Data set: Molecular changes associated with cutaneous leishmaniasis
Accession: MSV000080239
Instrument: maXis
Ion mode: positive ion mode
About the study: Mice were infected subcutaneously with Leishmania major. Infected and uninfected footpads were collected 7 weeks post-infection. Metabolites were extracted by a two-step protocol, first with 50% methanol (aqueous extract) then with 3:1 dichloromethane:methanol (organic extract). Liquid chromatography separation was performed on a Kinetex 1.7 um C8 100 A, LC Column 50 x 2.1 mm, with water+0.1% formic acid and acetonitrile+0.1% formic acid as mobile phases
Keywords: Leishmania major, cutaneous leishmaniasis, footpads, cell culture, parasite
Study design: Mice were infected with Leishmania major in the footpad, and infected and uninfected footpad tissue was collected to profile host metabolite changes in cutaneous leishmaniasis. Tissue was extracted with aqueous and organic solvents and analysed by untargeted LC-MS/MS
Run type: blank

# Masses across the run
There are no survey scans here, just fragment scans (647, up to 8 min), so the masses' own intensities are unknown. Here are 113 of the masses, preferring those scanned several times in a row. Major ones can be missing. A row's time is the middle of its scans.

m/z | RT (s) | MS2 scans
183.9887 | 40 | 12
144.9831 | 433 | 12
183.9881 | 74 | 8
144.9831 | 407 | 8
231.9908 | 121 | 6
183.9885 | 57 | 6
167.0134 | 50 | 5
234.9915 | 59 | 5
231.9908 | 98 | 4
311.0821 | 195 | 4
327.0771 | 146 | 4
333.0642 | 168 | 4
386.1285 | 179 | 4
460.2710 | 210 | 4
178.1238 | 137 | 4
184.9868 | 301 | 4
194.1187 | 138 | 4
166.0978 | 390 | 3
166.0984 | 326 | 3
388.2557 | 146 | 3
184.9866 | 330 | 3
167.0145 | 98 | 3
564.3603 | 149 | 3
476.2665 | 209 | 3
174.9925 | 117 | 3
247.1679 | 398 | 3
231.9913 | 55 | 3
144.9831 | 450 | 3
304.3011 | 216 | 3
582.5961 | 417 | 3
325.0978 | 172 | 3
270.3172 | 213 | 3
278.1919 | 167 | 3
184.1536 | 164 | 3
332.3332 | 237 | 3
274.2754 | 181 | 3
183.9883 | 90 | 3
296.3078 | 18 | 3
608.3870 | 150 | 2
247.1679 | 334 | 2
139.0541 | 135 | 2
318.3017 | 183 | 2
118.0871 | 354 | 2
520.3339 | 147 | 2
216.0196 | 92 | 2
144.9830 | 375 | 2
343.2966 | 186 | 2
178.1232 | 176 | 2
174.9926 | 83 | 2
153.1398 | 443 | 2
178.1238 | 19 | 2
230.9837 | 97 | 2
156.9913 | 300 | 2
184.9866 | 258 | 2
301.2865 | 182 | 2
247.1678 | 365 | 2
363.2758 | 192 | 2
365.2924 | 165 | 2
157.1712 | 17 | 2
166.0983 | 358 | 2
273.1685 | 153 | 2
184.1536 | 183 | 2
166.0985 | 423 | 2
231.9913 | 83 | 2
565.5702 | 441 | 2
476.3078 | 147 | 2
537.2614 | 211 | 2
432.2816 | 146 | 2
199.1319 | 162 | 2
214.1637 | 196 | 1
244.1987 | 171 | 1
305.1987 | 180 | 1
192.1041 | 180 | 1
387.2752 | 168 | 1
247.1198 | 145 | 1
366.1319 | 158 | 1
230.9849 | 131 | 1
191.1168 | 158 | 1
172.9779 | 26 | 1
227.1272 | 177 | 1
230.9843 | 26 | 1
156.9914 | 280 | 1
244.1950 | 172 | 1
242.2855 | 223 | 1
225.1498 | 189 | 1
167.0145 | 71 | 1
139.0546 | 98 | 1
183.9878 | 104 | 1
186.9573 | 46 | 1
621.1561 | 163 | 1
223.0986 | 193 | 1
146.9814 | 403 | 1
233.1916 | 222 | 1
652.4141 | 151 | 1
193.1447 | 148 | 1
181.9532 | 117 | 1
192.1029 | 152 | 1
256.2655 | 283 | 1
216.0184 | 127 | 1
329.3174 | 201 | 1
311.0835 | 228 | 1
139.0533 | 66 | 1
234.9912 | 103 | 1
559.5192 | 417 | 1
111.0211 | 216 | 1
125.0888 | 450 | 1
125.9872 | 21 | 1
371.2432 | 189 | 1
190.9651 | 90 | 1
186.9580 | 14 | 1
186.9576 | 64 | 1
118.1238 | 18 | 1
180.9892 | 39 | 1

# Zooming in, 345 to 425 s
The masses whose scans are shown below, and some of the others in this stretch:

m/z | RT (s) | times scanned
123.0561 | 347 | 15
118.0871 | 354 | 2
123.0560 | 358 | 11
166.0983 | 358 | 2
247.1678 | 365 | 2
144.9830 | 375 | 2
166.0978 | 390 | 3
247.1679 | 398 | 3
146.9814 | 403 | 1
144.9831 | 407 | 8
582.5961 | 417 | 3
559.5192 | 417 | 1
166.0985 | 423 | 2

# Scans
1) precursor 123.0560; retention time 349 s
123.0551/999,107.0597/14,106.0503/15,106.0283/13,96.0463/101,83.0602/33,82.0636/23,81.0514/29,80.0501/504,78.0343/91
Likely Nicotinamide, NC(=O)c1cccnc1 (C6H6N2O, [M+H]+).
Peaks:
  123.0551 = precursor
  96.0463 = C5H6NO+
  80.0501 = C5H6N+
  78.0343 = C5H4N+
Chance of each structure for C6H6N2O [M+H]+:
  0.89 Nicotinamide, NC(=O)c1cccnc1
  0.11 none of these

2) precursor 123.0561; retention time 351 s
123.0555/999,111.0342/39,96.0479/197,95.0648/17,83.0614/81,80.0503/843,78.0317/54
Likely Nicotinamide, NC(=O)c1cccnc1 (C6H6N2O, [M+H]+).
Peaks:
  123.0555 = precursor
  80.0503 = C5H6N+
Chance of each structure for C6H6N2O [M+H]+:
  0.89 Nicotinamide, NC(=O)c1cccnc1
  0.11 none of these

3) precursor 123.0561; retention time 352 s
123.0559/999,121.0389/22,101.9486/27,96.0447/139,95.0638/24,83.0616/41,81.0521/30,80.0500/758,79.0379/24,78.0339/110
Likely Nicotinamide, NC(=O)c1cccnc1 (C6H6N2O, [M+H]+). Likely class: Pyridines and derivatives.
Peaks:
  123.0559 = precursor
  96.0447 = C5H6NO+
  80.0500 = C5H6N+
  78.0339 = C5H4N+
Chance of each structure for C6H6N2O [M+H]+:
  0.89 Nicotinamide, NC(=O)c1cccnc1
  0.11 none of these

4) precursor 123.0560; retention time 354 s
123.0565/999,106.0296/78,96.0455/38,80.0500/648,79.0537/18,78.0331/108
Likely Nicotinamide, NC(=O)c1cccnc1 (C6H6N2O, [M+H]+).
Peaks:
  123.0565 = precursor
  106.0296 = C6H4NO+
  96.0455 = C5H6NO+
  80.0500 = C5H6N+
  78.0331 = C5H4N+
Chance of each structure for C6H6N2O [M+H]+:
  0.89 Nicotinamide, NC(=O)c1cccnc1
  0.11 none of these

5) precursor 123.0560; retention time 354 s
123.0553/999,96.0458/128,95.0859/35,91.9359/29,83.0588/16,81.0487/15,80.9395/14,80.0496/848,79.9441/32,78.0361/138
Likely Nicotinamide, NC(=O)c1cccnc1 (C6H6N2O, [M+H]+). Likely class: Pyridines and derivatives.
Peaks:
  123.0553 = precursor
  96.0458 = C5H6NO+
  80.0496 = C5H6N+
Chance of each structure for C6H6N2O [M+H]+:
  0.89 Nicotinamide, NC(=O)c1cccnc1
  0.11 none of these

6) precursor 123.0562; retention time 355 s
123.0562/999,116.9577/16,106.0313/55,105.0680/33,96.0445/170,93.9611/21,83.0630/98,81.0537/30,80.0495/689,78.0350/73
Likely Nicotinamide, NC(=O)c1cccnc1 (C6H6N2O, [M+H]+).
Peaks:
  123.0562 = precursor
  96.0445 = C5H6NO+
  80.0495 = C5H6N+
  78.0350 = C5H4N+
Chance of each structure for C6H6N2O [M+H]+:
  0.88 Nicotinamide, NC(=O)c1cccnc1
  0.12 none of these

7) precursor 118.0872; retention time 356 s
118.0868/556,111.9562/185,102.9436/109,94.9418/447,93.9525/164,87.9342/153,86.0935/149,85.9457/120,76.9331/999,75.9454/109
Ion formula probably C5H12NO2+. This scan alone may not settle the call. Some main peaks are unassigned, so the spectrum may be mixed.

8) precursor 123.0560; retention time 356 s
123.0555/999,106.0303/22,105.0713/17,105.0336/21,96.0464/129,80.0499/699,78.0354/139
Likely Nicotinamide, NC(=O)c1cccnc1 (C6H6N2O, [M+H]+).
Peaks:
  123.0555 = precursor
  96.0464 = C5H6NO+
  80.0499 = C5H6N+
  78.0354 = C5H4N+
Chance of each structure for C6H6N2O [M+H]+:
  0.90 Nicotinamide, NC(=O)c1cccnc1
  0.10 none of these

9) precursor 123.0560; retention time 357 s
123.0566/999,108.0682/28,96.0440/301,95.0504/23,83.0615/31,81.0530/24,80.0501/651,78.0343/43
Likely Nicotinamide, NC(=O)c1cccnc1 (C6H6N2O, [M+H]+). This scan alone may not settle the call.
Peaks:
  123.0566 = precursor
  96.0440 = C5H6NO+
  80.0501 = C5H6N+
  78.0343 = C5H4N+
Chance of each structure for C6H6N2O [M+H]+:
  0.83 Nicotinamide, NC(=O)c1cccnc1
  0.17 none of these

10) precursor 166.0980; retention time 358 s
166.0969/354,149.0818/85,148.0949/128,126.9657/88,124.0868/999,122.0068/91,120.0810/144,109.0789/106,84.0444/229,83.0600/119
C8H12N3O+; most likely C8H11N3O as [M+H]+. No structure assigned. This scan alone may not settle the call.
Peaks:
  166.0969 = precursor
  124.0868 = C6H10N3+
  84.0444 = C4H6NO+
  83.0600 = C4H7N2+

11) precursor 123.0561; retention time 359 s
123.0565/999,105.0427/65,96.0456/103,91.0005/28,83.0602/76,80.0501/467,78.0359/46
Likely Nicotinamide, NC(=O)c1cccnc1 (C6H6N2O, [M+H]+). Likely class: Pyridines and derivatives. This scan alone may not settle the call.
Peaks:
  123.0565 = precursor
  96.0456 = C5H6NO+
  80.0501 = C5H6N+
  78.0359 = C5H4N+
Chance of each structure for C6H6N2O [M+H]+:
  0.83 Nicotinamide, NC(=O)c1cccnc1
  0.17 none of these

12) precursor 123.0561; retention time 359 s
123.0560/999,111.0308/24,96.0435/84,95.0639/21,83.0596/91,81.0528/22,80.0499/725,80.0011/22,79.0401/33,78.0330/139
Likely Nicotinamide, NC(=O)c1cccnc1 (C6H6N2O, [M+H]+).
Peaks:
  123.0560 = precursor
  96.0435 = C5H6NO+
  80.0499 = C5H6N+
  78.0330 = C5H4N+
Chance of each structure for C6H6N2O [M+H]+:
  0.89 Nicotinamide, NC(=O)c1cccnc1
  0.11 none of these

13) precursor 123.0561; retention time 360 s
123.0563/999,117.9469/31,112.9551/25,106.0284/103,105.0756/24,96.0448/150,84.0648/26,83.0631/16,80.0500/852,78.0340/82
Likely Nicotinamide, NC(=O)c1cccnc1 (C6H6N2O, [M+H]+). Likely class: Pyridines and derivatives. This scan alone may not settle the call.
Peaks:
  123.0563 = precursor
  106.0284 = C6H4NO+
  96.0448 = C5H6NO+
  80.0500 = C5H6N+
  78.0340 = C5H4N+
Chance of each structure for C6H6N2O [M+H]+:
  0.81 Nicotinamide, NC(=O)c1cccnc1
  0.19 none of these

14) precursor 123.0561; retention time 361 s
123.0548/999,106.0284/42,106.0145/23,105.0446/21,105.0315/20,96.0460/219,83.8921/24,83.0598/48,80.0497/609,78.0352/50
Likely Nicotinamide, NC(=O)c1cccnc1 (C6H6N2O, [M+H]+). Likely class: Pyridines and derivatives.
Peaks:
  123.0548 = precursor
  106.0284 = C6H4NO+
  96.0460 = C5H6NO+
  80.0497 = C5H6N+
  78.0352 = C5H4N+
Chance of each structure for C6H6N2O [M+H]+:
  0.88 Nicotinamide, NC(=O)c1cccnc1
  0.12 none of these

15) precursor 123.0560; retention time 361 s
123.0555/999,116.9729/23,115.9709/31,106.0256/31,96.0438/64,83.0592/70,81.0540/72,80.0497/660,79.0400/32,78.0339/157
Likely Nicotinamide, NC(=O)c1cccnc1 (C6H6N2O, [M+H]+). This scan alone may not settle the call.
Peaks:
  123.0555 = precursor
  96.0438 = C5H6NO+
  80.0497 = C5H6N+
  78.0339 = C5H4N+
Chance of each structure for C6H6N2O [M+H]+:
  0.78 Nicotinamide, NC(=O)c1cccnc1
  0.22 none of these

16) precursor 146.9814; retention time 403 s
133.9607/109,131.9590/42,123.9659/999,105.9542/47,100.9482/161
Likely inorganic or metal-containing ion. This scan alone may not settle the call.

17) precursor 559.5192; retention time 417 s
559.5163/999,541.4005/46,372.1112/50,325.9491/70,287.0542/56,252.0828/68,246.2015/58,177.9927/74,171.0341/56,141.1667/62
Ion formula probably C34H68N2NaO2+. This ion alone may not settle the call.

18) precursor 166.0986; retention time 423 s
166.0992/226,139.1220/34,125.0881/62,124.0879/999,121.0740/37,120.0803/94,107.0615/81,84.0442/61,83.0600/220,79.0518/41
C8H12N3O+; most likely C8H11N3O as [M+H]+. No structure assigned.
Peaks:
  166.0992 = precursor
  124.0879 = C6H10N3+
  107.0615 = C6H7N2+
  84.0442 = C4H6NO+
  83.0600 = C4H7N2+

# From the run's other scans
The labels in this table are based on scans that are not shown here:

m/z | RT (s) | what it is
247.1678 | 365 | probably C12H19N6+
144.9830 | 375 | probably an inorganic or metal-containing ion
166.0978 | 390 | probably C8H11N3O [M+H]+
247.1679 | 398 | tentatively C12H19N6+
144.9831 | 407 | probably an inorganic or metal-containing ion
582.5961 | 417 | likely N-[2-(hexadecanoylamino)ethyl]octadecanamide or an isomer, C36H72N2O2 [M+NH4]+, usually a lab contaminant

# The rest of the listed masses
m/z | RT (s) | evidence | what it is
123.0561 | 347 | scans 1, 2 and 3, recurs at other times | likely Nicotinamide, C6H6N2O [M+H]+ (perhaps background, or a peak's tail)
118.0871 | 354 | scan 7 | tentatively C5H12NO2+ (the spectrum may be mixed)
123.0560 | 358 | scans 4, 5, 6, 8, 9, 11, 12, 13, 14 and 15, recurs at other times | likely Nicotinamide, C6H6N2O [M+H]+ (perhaps background, or a peak's tail)
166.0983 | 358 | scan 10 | probably C8H11N3O [M+H]+
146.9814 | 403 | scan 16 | probably an inorganic or metal-containing ion
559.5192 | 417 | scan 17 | tentatively C34H68N2NaO2+
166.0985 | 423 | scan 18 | probably C8H11N3O [M+H]+